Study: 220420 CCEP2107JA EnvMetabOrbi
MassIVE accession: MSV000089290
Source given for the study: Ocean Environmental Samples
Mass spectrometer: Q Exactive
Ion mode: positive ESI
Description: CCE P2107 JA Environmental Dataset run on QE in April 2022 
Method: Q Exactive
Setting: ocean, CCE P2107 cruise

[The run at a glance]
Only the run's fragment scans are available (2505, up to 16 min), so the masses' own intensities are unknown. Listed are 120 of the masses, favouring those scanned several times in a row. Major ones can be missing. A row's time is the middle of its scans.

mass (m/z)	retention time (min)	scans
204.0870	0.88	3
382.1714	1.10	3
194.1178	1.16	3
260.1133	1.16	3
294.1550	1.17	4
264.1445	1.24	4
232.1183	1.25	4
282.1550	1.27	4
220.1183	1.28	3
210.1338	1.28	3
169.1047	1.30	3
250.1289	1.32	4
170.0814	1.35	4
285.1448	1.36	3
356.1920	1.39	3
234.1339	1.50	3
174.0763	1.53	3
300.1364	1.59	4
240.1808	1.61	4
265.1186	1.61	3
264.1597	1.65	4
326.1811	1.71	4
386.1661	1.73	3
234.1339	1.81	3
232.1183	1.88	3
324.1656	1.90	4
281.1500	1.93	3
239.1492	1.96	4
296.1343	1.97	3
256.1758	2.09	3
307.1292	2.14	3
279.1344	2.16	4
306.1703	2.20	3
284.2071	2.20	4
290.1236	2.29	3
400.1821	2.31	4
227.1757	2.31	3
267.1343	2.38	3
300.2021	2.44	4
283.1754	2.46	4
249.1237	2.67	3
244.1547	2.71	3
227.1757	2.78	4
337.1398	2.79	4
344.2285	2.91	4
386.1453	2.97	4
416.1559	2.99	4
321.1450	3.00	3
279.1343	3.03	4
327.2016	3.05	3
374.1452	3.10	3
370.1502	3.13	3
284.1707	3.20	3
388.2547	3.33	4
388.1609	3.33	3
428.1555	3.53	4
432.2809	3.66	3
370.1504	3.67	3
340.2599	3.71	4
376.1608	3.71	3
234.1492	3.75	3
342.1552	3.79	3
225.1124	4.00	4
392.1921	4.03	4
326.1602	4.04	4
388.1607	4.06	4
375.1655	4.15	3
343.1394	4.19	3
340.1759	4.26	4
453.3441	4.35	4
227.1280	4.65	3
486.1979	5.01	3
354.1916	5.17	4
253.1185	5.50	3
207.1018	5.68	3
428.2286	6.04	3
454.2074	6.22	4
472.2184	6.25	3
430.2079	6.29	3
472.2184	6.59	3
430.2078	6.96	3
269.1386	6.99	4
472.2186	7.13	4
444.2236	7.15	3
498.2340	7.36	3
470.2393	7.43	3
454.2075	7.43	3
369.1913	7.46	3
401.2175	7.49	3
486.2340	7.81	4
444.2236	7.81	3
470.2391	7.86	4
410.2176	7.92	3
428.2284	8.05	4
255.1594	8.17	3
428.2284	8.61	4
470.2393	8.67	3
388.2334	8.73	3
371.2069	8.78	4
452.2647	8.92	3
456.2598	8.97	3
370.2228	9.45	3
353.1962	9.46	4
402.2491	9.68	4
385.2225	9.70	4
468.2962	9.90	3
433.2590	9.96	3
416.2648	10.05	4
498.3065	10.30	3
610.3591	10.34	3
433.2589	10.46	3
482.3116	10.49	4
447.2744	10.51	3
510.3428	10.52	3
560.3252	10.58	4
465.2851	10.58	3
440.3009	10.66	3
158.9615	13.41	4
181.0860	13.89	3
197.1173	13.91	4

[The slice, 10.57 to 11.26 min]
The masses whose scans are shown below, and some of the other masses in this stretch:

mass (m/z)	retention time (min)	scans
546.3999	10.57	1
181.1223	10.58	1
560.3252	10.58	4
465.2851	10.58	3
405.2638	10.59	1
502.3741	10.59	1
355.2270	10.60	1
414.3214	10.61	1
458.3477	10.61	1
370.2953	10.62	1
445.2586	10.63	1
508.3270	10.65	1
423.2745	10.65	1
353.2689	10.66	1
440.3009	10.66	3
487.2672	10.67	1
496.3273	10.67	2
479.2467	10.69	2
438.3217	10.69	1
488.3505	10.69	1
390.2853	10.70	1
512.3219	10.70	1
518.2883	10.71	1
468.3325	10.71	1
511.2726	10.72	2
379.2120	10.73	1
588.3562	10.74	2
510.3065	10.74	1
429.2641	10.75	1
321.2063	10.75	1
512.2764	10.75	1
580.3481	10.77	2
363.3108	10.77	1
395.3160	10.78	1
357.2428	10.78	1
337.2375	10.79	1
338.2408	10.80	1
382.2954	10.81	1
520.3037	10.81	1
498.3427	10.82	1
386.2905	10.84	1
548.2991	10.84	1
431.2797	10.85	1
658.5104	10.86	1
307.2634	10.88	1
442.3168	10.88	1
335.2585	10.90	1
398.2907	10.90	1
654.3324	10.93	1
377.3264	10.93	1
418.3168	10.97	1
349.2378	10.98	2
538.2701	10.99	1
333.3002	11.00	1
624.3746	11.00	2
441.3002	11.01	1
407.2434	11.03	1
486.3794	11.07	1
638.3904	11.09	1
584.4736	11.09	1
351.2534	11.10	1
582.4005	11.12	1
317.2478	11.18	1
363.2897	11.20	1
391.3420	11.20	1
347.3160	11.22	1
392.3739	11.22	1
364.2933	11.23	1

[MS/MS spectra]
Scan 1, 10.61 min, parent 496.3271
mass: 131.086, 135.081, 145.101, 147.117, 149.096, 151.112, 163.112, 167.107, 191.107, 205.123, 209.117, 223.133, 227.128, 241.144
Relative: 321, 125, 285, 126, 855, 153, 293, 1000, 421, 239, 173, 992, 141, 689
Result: Likely formula C27H42O7 ([M+NH4]+, ion C27H46NO7+).
Peak formulas, by exact mass:
  241.144 = C13H21O4+
  227.128 = C12H19O4+
  223.133 = C13H19O3+
  209.117 = C12H17O3+
  205.123 = C13H17O2+
  191.107 = C12H15O2+
  167.107 = C10H15O2+
  163.112 = C11H15O+
  151.112 = C10H15O+
  149.096 = C10H13O+
  147.117 = C11H15+
  145.101 = C11H13+
  135.081 = C9H11O+
  131.086 = C10H11+

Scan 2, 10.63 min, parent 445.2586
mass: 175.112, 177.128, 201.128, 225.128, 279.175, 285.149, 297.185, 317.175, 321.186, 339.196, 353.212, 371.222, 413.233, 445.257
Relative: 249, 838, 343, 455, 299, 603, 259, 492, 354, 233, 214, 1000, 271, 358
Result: Tentative composition C26H37O6+.
Peak formulas, by exact mass:
  445.257 = C26H37O6+ (precursor)
  413.233 = C25H33O5+ loss of CH4O
  371.222 = C23H31O4+ loss of C3H6O2
  353.212 = C23H29O3+ loss of C3H8O3
  339.196 = C22H27O3+ loss of C4H10O3
  317.175 = C19H25O4+ loss of C7H12O2
  297.185 = C20H25O2+ loss of C6H12O4
  285.149 = C18H21O3+ loss of C8H16O3
  279.175 = C20H23O+ loss of C6H14O5
  225.128 = C16H17O+
  201.128 = C14H17O+
  177.128 = C12H17O+
  175.112 = C12H15O+

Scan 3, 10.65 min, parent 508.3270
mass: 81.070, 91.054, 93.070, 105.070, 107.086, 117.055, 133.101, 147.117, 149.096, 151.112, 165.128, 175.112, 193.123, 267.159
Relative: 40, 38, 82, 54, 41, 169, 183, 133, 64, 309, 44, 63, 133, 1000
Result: Likely formula C28H42O7 ([M+NH4]+, ion C28H46NO7+).
Peak formulas, by exact mass:
  267.159 = C15H23O4+
  193.123 = C12H17O2+
  175.112 = C12H15O+
  165.128 = C11H17O+
  151.112 = C10H15O+
  149.096 = C10H13O+
  147.117 = C11H15+
  133.101 = C10H13+
  117.055 = C5H9O3+
  107.086 = C8H11+
  105.070 = C8H9+
  93.070 = C7H9+
  81.070 = C6H9+

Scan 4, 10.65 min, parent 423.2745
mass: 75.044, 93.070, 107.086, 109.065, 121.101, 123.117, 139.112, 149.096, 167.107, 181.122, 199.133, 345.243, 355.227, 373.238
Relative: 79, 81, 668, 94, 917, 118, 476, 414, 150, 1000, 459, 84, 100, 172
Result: The ion is C24H39O6+.
Peak formulas, by exact mass:
  373.238 = C23H33O4+
  355.227 = C23H31O3+
  345.243 = C22H33O3+ loss of C2H6O3
  199.133 = C11H19O3+
  181.122 = C11H17O2+
  167.107 = C10H15O2+
  149.096 = C10H13O+
  139.112 = C9H15O+
  123.117 = C9H15+
  121.101 = C9H13+
  109.065 = C7H9O+
  107.086 = C8H11+
  93.070 = C7H9+
  75.044 = C3H7O2+

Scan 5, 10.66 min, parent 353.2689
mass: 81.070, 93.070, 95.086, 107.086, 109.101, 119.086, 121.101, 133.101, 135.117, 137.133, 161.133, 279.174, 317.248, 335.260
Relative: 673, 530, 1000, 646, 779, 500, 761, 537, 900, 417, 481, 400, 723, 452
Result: Likely formula C21H36O4 ([M+H]+, ion C21H37O4+).
Peak formulas, by exact mass:
  317.248 = C21H33O2+ loss of 2 H2O
  161.133 = C12H17+ loss of C9H20O4
  137.133 = C10H17+
  135.117 = C10H15+
  133.101 = C10H13+
  121.101 = C9H13+
  119.086 = C9H11+
  109.101 = C8H13+
  107.086 = C8H11+
  95.086 = C7H11+
  93.070 = C7H9+
  81.070 = C6H9+

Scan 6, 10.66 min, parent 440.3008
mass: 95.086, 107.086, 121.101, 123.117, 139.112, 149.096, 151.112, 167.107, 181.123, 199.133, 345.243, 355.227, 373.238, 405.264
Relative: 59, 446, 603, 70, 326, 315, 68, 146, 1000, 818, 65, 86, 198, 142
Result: Likely formula C24H38O6 ([M+NH4]+, ion C24H42NO6+).
Peak formulas, by exact mass:
  405.264 = C24H37O5+ loss of H2O + NH3
  373.238 = C23H33O4+
  355.227 = C23H31O3+
  345.243 = C22H33O3+
  199.133 = C11H19O3+
  181.123 = C11H17O2+
  167.107 = C10H15O2+
  151.112 = C10H15O+
  149.096 = C10H13O+
  139.112 = C9H15O+
  123.117 = C9H15+
  121.101 = C9H13+
  107.086 = C8H11+
  95.086 = C7H11+

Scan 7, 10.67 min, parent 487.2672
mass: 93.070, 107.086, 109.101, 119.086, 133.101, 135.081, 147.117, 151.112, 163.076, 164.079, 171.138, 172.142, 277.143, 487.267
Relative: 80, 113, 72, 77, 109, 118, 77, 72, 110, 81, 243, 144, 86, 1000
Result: The ion is C26H40NaO7+. Another ion of the same compound would help confirm this.
Peak formulas, by exact mass:
  487.267 = C26H40NaO7+ (precursor)
  171.138 = C10H19O2+
  163.076 = C10H11O2+
  151.112 = C10H15O+
  147.117 = C11H15+
  135.081 = C9H11O+
  133.101 = C10H13+
  119.086 = C9H11+
  109.101 = C8H13+
  107.086 = C8H11+
  93.070 = C7H9+

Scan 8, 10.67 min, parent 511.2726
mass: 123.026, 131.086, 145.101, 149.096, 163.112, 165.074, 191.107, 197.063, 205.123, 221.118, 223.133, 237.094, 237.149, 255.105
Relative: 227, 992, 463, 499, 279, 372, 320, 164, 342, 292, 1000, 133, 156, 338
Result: Formula candidates: C27H43O7S+, score 0.80. Top candidate: [M+H]+ of C27H42O7S. Under C27H43O7S+: assigned product ions: 255.105 C13H19O3S+, 237.149 C14H21O3+, 237.094 C13H17O2S+, 223.133 C13H19O3+, 221.118 C13H17O3+, 205.123 C13H17O2+, 197.063 C10H13O2S+, 191.107 C12H15O2+, 165.074 C10H13S+, 163.112 C11H15O+, 149.096 C10H13O+, 145.101 C11H13+, 131.086 C10H11+, 123.026 C7H7S+.

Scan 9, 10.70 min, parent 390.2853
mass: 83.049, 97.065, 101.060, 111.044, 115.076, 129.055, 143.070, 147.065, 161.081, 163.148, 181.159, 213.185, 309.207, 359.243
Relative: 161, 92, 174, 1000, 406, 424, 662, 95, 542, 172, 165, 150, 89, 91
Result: Likely formula C20H36O6 ([M+NH4]+, ion C20H40NO6+).
Peak formulas, by exact mass:
  359.243 = C19H35O6+ loss of CH5N
  309.207 = C18H29O4+
  213.185 = C13H25O2+ loss of C7H15NO4
  181.159 = C12H21O+
  163.148 = C12H19+
  161.081 = C7H13O4+
  147.065 = C6H11O4+
  143.070 = C7H11O3+
  129.055 = C6H9O3+
  115.076 = C6H11O2+
  111.044 = C6H7O2+
  101.060 = C5H9O2+
  97.065 = C6H9O+
  83.049 = C5H7O+

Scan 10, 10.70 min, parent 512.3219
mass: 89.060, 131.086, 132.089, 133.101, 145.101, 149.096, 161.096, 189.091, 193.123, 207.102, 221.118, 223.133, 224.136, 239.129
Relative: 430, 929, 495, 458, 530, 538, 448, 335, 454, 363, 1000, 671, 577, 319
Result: Small ions: 149.096 C10H13O+, 145.101 C11H13+, 133.101 C10H13+, 131.086 C10H11+, 89.060 C4H9O2+. Formula candidates: C27H46NO8+, score 0.42.

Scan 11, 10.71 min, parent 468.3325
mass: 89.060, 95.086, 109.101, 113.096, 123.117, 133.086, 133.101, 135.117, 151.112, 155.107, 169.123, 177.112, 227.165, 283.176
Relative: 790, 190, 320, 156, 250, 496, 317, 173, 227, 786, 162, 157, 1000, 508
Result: Tentative composition C26H46NO6+.
Peak formulas, by exact mass:
  227.165 = C13H23O3+
  169.123 = C10H17O2+
  155.107 = C9H15O2+
  151.112 = C10H15O+
  135.117 = C10H15+
  133.101 = C10H13+
  123.117 = C9H15+
  113.096 = C7H13O+
  109.101 = C8H13+
  95.086 = C7H11+

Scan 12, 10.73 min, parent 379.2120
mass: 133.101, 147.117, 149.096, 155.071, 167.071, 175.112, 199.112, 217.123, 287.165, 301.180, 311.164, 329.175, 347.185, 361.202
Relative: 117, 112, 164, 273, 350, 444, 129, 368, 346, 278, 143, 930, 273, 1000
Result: The ion is C21H31O6+.
Peak formulas, by exact mass:
  361.202 = C21H29O5+ loss of H2O
  347.185 = C20H27O5+ loss of CH4O
  329.175 = C20H25O4+
  311.164 = C20H23O3+
  301.180 = C19H25O3+ loss of C2H6O3
  287.165 = C18H23O3+ loss of C3H8O3
  217.123 = C14H17O2+ loss of C7H14O4
  199.112 = C14H15O+ loss of C7H16O5
  175.112 = C12H15O+
  167.071 = C9H11O3+
  155.071 = C8H11O3+
  149.096 = C10H13O+
  147.117 = C11H15+
  133.101 = C10H13+

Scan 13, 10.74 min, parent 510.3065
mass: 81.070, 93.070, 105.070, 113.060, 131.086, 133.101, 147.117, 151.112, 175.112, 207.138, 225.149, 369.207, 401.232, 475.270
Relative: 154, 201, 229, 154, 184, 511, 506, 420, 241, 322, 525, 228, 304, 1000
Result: Likely formula C27H40O8 ([M+NH4]+, ion C27H44NO8+).
Peak formulas, by exact mass:
  475.270 = C27H39O7+ loss of H2O + NH3
  401.232 = C24H33O5+
  225.149 = C13H21O3+
  207.138 = C13H19O2+
  175.112 = C12H15O+
  151.112 = C10H15O+
  147.117 = C11H15+
  133.101 = C10H13+
  131.086 = C10H11+
  113.060 = C6H9O2+
  105.070 = C8H9+
  93.070 = C7H9+
  81.070 = C6H9+

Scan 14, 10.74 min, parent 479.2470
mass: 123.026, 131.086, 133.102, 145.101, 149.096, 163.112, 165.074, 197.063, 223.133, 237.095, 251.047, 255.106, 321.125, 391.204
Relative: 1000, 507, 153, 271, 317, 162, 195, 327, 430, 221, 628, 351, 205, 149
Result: Small ions: 163.112 C11H15O+, 149.096 C10H13O+, 145.101 C11H13+, 133.102 C10H13+, 131.086 C10H11+.

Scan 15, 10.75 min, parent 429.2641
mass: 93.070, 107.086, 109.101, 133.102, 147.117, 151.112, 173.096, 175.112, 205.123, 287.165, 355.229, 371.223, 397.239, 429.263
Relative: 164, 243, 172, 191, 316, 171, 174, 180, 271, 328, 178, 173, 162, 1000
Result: The ion is C26H37O5+.
Peak formulas, by exact mass:
  429.263 = C26H37O5+ (precursor)
  371.223 = C23H31O4+ loss of C3H6O
  287.165 = C18H23O3+ loss of C8H14O2
  205.123 = C13H17O2+
  175.112 = C12H15O+
  173.096 = C12H13O+
  151.112 = C10H15O+
  147.117 = C11H15+
  133.102 = C10H13+
  109.101 = C8H13+
  107.086 = C8H11+
  93.070 = C7H9+

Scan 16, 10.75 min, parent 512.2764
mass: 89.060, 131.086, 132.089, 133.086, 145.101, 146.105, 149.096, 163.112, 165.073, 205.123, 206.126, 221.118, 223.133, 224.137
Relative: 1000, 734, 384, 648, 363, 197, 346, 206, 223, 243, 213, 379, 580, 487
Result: Small ions: 163.112 C11H15O+, 149.096 C10H13O+, 145.101 C11H13+, 133.086 C6H13O3+, 131.086 C10H11+, 89.060 C4H9O2+. Formula candidates: C28H38N3O6+, score 0.44.

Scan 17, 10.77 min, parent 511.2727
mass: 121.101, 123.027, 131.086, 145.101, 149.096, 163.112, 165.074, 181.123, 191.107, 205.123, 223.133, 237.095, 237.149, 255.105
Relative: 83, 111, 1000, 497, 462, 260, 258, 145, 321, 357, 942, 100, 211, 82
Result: Formula candidates: C27H43O7S+, score 0.81. Top candidate: [M+H]+ of C27H42O7S. Under C27H43O7S+: fragments: 255.105 C13H19O3S+, 237.149 C14H21O3+, 237.095 C13H17O2S+, 223.133 C13H19O3+, 205.123 C13H17O2+, 191.107 C12H15O2+, 181.123 C11H17O2+, 165.074 C10H13S+, 163.112 C11H15O+, 149.096 C10H13O+, 145.101 C11H13+, 131.086 C10H11+, 123.027 C7H7S+, 121.101 C9H13+.

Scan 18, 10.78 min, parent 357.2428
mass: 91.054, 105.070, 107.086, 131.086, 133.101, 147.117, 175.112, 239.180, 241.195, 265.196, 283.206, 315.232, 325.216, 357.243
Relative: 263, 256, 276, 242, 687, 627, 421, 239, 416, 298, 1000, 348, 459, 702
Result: The ion is C23H33O3+.
Peak formulas, by exact mass:
  357.243 = C23H33O3+ (precursor)
  325.216 = C22H29O2+ loss of CH4O
  315.232 = C21H31O2+ loss of C2H2O
  283.206 = C20H27O+ loss of C3H6O2
  265.196 = C20H25+ loss of C3H8O3
  241.195 = C18H25+ loss of C5H8O3
  239.180 = C18H23+ loss of C5H10O3
  175.112 = C12H15O+ loss of C11H18O2
  147.117 = C11H15+
  133.101 = C10H13+
  131.086 = C10H11+
  107.086 = C8H11+
  105.070 = C8H9+
  91.054 = C7H7+

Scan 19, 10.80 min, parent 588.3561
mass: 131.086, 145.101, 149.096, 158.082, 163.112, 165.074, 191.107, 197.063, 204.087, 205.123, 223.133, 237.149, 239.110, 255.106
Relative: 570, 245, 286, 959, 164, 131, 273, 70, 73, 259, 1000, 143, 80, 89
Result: Small ions: 163.112 C11H15O+, 158.082 C7H12NO3+, 149.096 C10H13O+, 145.101 C11H13+, 131.086 C10H11+. Formula candidates: C30H54NO8S+, score 0.17.

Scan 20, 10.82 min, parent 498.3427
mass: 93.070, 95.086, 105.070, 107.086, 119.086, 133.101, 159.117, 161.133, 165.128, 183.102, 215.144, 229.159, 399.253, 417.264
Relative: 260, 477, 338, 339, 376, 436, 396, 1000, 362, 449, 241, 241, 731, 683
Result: Likely formula C27H44O7 ([M+NH4]+, ion C27H48NO7+).
Peak formulas, by exact mass:
  417.264 = C25H37O5+
  399.253 = C25H35O4+
  229.159 = C16H21O+
  215.144 = C15H19O+
  183.102 = C10H15O3+
  165.128 = C11H17O+
  161.133 = C12H17+
  159.117 = C12H15+
  133.101 = C10H13+
  119.086 = C9H11+
  107.086 = C8H11+
  105.070 = C8H9+
  95.086 = C7H11+
  93.070 = C7H9+

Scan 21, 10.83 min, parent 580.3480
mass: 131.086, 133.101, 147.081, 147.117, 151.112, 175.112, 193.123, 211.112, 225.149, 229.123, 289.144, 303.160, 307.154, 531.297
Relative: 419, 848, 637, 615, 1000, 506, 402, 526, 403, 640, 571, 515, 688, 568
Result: Tentative composition C31H50NO9+.
Peak formulas, by exact mass:
  531.297 = C30H43O8+
  307.154 = C17H23O5+
  303.160 = C18H23O4+
  289.144 = C17H21O4+
  229.123 = C15H17O2+
  225.149 = C13H21O3+
  211.112 = C15H15O+
  193.123 = C12H17O2+
  175.112 = C12H15O+
  151.112 = C10H15O+
  147.117 = C11H15+
  147.081 = C10H11O+
  133.101 = C10H13+
  131.086 = C10H11+

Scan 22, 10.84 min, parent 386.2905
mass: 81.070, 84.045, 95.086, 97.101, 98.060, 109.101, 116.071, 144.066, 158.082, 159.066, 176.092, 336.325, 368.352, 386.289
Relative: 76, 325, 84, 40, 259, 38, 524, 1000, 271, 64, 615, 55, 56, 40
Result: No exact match. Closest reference: aminoadipic-acid-C14:0, CCCCCCCCCCCCCC(=O)NC(CCCC(=O)O)C(=O)O ([M+H]+ 372.2744), shifted by +14.0157 (+CH2). So [M+H]+ of C21H39NO5. Suggests one more CH2 (methylated form or homolog). The scaffold is a hypothesis.
Peak formulas, by exact mass:
  386.289 = C21H40NO5+ (precursor)
  176.092 = C7H14NO4+
  159.066 = C7H11O4+
  158.082 = C7H12NO3+
  144.066 = C6H10NO3+
  116.071 = C5H10NO2+
  109.101 = C8H13+
  98.060 = C5H8NO+
  97.101 = C7H13+
  95.086 = C7H11+
  84.045 = C4H6NO+
  81.070 = C6H9+

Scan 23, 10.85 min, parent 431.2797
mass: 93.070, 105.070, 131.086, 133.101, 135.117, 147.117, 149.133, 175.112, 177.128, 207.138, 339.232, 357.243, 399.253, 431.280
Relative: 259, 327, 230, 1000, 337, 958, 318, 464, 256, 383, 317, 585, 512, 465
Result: The ion is C26H39O5+.
Peak formulas, by exact mass:
  431.280 = C26H39O5+ (precursor)
  399.253 = C25H35O4+ loss of CH4O
  357.243 = C23H33O3+ loss of C3H6O2
  339.232 = C23H31O2+ loss of C3H8O3
  207.138 = C13H19O2+
  177.128 = C12H17O+
  175.112 = C12H15O+
  149.133 = C11H17+
  147.117 = C11H15+
  135.117 = C10H15+
  133.101 = C10H13+
  131.086 = C10H11+
  105.070 = C8H9+
  93.070 = C7H9+

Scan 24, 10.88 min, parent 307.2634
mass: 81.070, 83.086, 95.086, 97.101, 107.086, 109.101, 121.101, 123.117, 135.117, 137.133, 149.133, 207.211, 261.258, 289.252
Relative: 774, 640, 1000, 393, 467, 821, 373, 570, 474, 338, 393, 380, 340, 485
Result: The ion is C20H35O2+.
Peak formulas, by exact mass:
  289.252 = C20H33O+ loss of H2O
  261.258 = C19H33+ loss of CH2O2
  207.211 = C15H27+ loss of C5H8O2
  149.133 = C11H17+ loss of C9H18O2
  137.133 = C10H17+ loss of C10H18O2
  135.117 = C10H15+ loss of C10H20O2
  123.117 = C9H15+ loss of C11H20O2
  121.101 = C9H13+ loss of C11H22O2
  109.101 = C8H13+ loss of C12H22O2
  107.086 = C8H11+
  97.101 = C7H13+
  95.086 = C7H11+
  83.086 = C6H11+
  81.070 = C6H9+

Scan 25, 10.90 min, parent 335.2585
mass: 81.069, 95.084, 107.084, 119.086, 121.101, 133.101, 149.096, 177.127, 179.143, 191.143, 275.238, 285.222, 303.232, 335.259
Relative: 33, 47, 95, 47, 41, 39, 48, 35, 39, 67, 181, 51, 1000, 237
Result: Likely formula C21H34O3 ([M+H]+, ion C21H35O3+).
Peak formulas, by exact mass:
  335.259 = C21H35O3+ (precursor)
  303.232 = C20H31O2+ loss of CH4O
  285.222 = C20H29O+
  275.238 = C19H31O+ loss of C2H4O2
  191.143 = C13H19O+ loss of C8H16O2
  149.096 = C10H13O+ loss of C11H22O2
  121.101 = C9H13+
  119.086 = C9H11+

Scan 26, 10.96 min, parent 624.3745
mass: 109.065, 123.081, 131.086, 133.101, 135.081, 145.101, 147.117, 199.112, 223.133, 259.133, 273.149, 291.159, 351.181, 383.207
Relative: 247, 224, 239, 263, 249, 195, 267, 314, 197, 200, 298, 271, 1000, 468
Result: Likely formula C33H50O10 ([M+NH4]+, ion C33H54NO10+).
Peak formulas, by exact mass:
  383.207 = C20H31O7+
  351.181 = C19H27O6+
  291.159 = C17H23O4+
  273.149 = C17H21O3+
  259.133 = C16H19O3+
  223.133 = C13H19O3+
  199.112 = C14H15O+
  147.117 = C11H15+
  145.101 = C11H13+
  135.081 = C9H11O+
  133.101 = C10H13+
  131.086 = C10H11+
  123.081 = C8H11O+
  109.065 = C7H9O+

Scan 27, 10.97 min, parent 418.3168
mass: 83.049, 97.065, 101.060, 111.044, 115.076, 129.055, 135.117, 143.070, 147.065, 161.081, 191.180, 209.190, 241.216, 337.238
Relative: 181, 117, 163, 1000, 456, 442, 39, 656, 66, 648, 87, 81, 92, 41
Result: Likely formula C22H40O6 ([M+NH4]+, ion C22H44NO6+). Class: Fatty Acyls.
Peak formulas, by exact mass:
  337.238 = C20H33O4+
  241.216 = C15H29O2+ loss of C7H15NO4
  209.190 = C14H25O+
  191.180 = C14H23+
  161.081 = C7H13O4+
  147.065 = C6H11O4+
  143.070 = C7H11O3+
  129.055 = C6H9O3+
  115.076 = C6H11O2+
  111.044 = C6H7O2+
  101.060 = C5H9O2+
  97.065 = C6H9O+
  83.049 = C5H7O+

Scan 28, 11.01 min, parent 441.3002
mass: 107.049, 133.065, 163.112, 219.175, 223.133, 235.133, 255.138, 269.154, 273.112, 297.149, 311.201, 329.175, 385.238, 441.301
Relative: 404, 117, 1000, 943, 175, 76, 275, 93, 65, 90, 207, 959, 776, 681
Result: The ion is C28H41O4+.
Peak formulas, by exact mass:
  441.301 = C28H41O4+ (precursor)
  385.238 = C24H33O4+ loss of C4H8
  329.175 = C20H25O4+ loss of C8H16
  311.201 = C21H27O2+ loss of C7H14O2
  297.149 = C19H21O3+ loss of C9H20O
  273.112 = C16H17O4+ loss of C12H24
  269.154 = C18H21O2+ loss of C10H20O2
  255.138 = C17H19O2+ loss of C11H22O2
  235.133 = C14H19O3+
  223.133 = C13H19O3+
  219.175 = C15H23O+
  163.112 = C11H15O+
  133.065 = C9H9O+
  107.049 = C7H7O+

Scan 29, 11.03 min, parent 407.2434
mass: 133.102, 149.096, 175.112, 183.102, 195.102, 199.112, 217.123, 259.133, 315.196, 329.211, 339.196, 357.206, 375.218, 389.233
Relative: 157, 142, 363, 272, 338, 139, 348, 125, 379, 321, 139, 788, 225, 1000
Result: The ion is C23H35O6+.
Peak formulas, by exact mass:
  389.233 = C23H33O5+ loss of H2O
  375.218 = C22H31O5+ loss of CH4O
  357.206 = C22H29O4+
  339.196 = C22H27O3+
  329.211 = C21H29O3+ loss of C2H6O3
  315.196 = C20H27O3+ loss of C3H8O3
  259.133 = C16H19O3+ loss of C7H16O3
  217.123 = C14H17O2+ loss of C9H18O4
  199.112 = C14H15O+
  195.102 = C11H15O3+
  183.102 = C10H15O3+
  175.112 = C12H15O+
  149.096 = C10H13O+
  133.102 = C10H13+

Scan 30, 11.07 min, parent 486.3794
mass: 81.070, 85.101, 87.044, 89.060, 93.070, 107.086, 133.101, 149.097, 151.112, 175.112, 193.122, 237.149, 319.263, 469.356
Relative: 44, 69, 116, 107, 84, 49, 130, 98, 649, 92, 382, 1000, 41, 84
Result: Likely formula C27H48O6 ([M+NH4]+, ion C27H52NO6+).
Peak formulas, by exact mass:
  237.149 = C14H21O3+
  193.122 = C12H17O2+
  175.112 = C12H15O+
  151.112 = C10H15O+
  149.097 = C10H13O+
  133.101 = C10H13+
  107.086 = C8H11+
  93.070 = C7H9+
  87.044 = C4H7O2+
  85.101 = C6H13+
  81.070 = C6H9+

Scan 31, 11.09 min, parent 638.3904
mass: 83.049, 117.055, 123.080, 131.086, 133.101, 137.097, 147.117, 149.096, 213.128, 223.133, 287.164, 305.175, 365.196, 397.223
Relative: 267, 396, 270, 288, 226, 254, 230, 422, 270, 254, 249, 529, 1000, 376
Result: Tentative composition C34H56NO10+.
Peak formulas, by exact mass:
  397.223 = C21H33O7+
  365.196 = C20H29O6+
  305.175 = C18H25O4+
  287.164 = C18H23O3+
  223.133 = C13H19O3+
  213.128 = C15H17O+
  149.096 = C10H13O+
  147.117 = C11H15+
  137.097 = C9H13O+
  133.101 = C10H13+
  131.086 = C10H11+
  123.080 = C8H11O+
  117.055 = C5H9O3+
  83.049 = C5H7O+

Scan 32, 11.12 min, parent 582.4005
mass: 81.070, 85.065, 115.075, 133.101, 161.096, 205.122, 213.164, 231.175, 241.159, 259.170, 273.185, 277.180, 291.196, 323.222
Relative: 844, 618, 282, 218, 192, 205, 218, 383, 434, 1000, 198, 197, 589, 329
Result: Tentative composition C32H56NO8+.
Peak formulas, by exact mass:
  323.222 = C19H31O4+
  291.196 = C18H27O3+
  277.180 = C17H25O3+
  273.185 = C18H25O2+
  259.170 = C17H23O2+
  241.159 = C17H21O+
  231.175 = C16H23O+
  213.164 = C16H21+
  205.122 = C13H17O2+
  161.096 = C11H13O+
  133.101 = C10H13+
  115.075 = C6H11O2+
  85.065 = C5H9O+
  81.070 = C6H9+

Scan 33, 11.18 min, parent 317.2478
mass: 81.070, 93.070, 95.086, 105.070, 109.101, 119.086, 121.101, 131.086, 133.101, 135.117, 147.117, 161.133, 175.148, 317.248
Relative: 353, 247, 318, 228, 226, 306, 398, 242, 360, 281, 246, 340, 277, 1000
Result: The ion is C21H33O2+.
Peak formulas, by exact mass:
  317.248 = C21H33O2+ (precursor)
  175.148 = C13H19+ loss of C8H14O2
  161.133 = C12H17+ loss of C9H16O2
  147.117 = C11H15+ loss of C10H18O2
  135.117 = C10H15+ loss of C11H18O2
  133.101 = C10H13+ loss of C11H20O2
  131.086 = C10H11+ loss of C11H22O2
  121.101 = C9H13+ loss of C12H20O2
  119.086 = C9H11+ loss of C12H22O2
  109.101 = C8H13+
  105.070 = C8H9+
  95.086 = C7H11+
  93.070 = C7H9+
  81.070 = C6H9+

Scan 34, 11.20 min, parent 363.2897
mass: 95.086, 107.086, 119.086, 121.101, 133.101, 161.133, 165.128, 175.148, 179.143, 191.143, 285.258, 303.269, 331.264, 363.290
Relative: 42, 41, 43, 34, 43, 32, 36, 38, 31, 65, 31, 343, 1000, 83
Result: The ion is C23H39O3+.
Peak formulas, by exact mass:
  363.290 = C23H39O3+ (precursor)
  331.264 = C22H35O2+ loss of CH4O
  303.269 = C21H35O+ loss of C2H4O2
  191.143 = C13H19O+ loss of C10H20O2
  133.101 = C10H13+
  119.086 = C9H11+
  107.086 = C8H11+
  95.086 = C7H11+

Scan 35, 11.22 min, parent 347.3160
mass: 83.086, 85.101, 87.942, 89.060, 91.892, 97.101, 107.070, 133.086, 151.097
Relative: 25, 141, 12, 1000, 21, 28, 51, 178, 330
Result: The ion is C20H43O4+. Class: Organooxygen compounds.
Peak formulas, by exact mass:
  151.097 = C6H15O4+ loss of C14H28
  107.070 = C4H11O3+
  85.101 = C6H13+

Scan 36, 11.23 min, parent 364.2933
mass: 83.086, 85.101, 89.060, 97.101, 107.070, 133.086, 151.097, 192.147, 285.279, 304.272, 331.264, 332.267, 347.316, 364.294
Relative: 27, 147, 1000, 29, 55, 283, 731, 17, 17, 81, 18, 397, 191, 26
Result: Likely formula C23H38O3 ([M+H]+, ion C23H39O3+). The selected precursor is its M+1 isotope peak.

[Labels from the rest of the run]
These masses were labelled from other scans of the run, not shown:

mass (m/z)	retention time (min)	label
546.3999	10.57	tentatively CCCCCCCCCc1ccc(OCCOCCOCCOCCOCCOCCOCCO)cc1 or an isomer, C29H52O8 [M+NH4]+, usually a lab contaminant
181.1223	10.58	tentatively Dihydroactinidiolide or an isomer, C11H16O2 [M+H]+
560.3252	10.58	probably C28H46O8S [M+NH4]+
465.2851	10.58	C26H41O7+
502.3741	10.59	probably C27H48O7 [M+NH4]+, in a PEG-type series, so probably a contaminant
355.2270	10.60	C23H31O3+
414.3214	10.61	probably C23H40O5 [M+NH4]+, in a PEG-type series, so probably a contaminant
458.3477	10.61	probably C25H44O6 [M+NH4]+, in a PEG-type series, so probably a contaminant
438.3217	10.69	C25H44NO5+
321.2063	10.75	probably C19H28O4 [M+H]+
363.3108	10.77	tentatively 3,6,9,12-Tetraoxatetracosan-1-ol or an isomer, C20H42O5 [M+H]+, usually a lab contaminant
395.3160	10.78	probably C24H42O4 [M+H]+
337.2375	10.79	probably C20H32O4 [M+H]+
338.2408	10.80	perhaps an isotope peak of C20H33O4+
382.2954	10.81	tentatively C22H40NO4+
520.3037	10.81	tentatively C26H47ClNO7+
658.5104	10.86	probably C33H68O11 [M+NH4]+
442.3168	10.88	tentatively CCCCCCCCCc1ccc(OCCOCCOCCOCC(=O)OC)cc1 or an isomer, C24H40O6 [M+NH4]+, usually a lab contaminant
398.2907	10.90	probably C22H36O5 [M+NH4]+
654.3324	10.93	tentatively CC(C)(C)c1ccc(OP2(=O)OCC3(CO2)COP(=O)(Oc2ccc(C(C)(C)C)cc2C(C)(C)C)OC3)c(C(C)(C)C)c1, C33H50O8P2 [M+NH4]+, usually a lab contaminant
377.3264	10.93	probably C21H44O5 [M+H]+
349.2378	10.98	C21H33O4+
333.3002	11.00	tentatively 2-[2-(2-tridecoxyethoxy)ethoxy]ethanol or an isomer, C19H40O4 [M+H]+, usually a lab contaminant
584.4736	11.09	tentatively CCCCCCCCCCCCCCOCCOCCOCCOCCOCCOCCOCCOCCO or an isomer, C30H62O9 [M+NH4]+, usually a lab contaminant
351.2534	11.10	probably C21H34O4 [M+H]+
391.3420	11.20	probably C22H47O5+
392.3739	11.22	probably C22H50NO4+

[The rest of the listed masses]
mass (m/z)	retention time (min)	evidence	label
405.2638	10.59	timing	probably [M+H-H2O]+ of the molecule that gives 440.3009 (C24H38O6)
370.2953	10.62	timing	probably [M+NH4]+ of the molecule that gives 353.2689 (C21H36O4)
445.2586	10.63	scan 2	tentatively C26H37O6+
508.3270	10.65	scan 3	probably C28H42O7 [M+NH4]+
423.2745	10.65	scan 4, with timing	probably [M+H]+ of the molecule that gives 440.3009 (C24H38O6)
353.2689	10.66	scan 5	probably C21H36O4 [M+H]+
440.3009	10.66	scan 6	probably C24H38O6 [M+NH4]+
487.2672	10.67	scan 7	probably C26H40NaO7+
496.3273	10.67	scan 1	probably C27H42O7 [M+NH4]+
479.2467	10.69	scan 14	unlabelled
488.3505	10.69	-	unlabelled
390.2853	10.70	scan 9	probably C20H36O6 [M+NH4]+
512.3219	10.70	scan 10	unlabelled
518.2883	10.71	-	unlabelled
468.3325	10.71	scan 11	tentatively C26H46NO6+
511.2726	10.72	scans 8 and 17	unlabelled
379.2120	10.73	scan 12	C21H31O6+
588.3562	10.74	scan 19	unlabelled
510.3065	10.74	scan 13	probably C27H40O8 [M+NH4]+
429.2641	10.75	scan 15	C26H37O5+
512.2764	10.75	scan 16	unlabelled
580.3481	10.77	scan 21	tentatively C31H50NO9+
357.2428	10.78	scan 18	C23H33O3+
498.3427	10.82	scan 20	probably C27H44O7 [M+NH4]+
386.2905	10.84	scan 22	probably C21H39NO5 [M+H]+
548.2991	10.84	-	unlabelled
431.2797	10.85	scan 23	C26H39O5+
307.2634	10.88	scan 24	C20H35O2+
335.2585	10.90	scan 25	probably C21H34O3 [M+H]+
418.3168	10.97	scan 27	probably C22H40O6 [M+NH4]+
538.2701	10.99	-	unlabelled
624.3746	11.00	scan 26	probably C33H50O10 [M+NH4]+
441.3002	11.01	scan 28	C28H41O4+
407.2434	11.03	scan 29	C23H35O6+
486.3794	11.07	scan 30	probably C27H48O6 [M+NH4]+
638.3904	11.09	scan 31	tentatively C34H56NO10+
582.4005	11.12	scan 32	tentatively C32H56NO8+
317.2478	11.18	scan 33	C21H33O2+
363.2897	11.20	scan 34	C23H39O3+
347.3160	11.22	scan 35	C20H43O4+
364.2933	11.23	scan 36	perhaps an isotope peak of C23H39O3+

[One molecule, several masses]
- At 10.66 min, 2 masses probably come from one molecule, C21H36O4: 353.2689 [M+H]+ and 370.2953 [M+NH4]+.
- At 10.66 min, 3 masses probably come from one molecule, C24H38O6: 440.3009 [M+NH4]+, 423.2745 [M+H]+ and 405.2638 [M+H-H2O]+.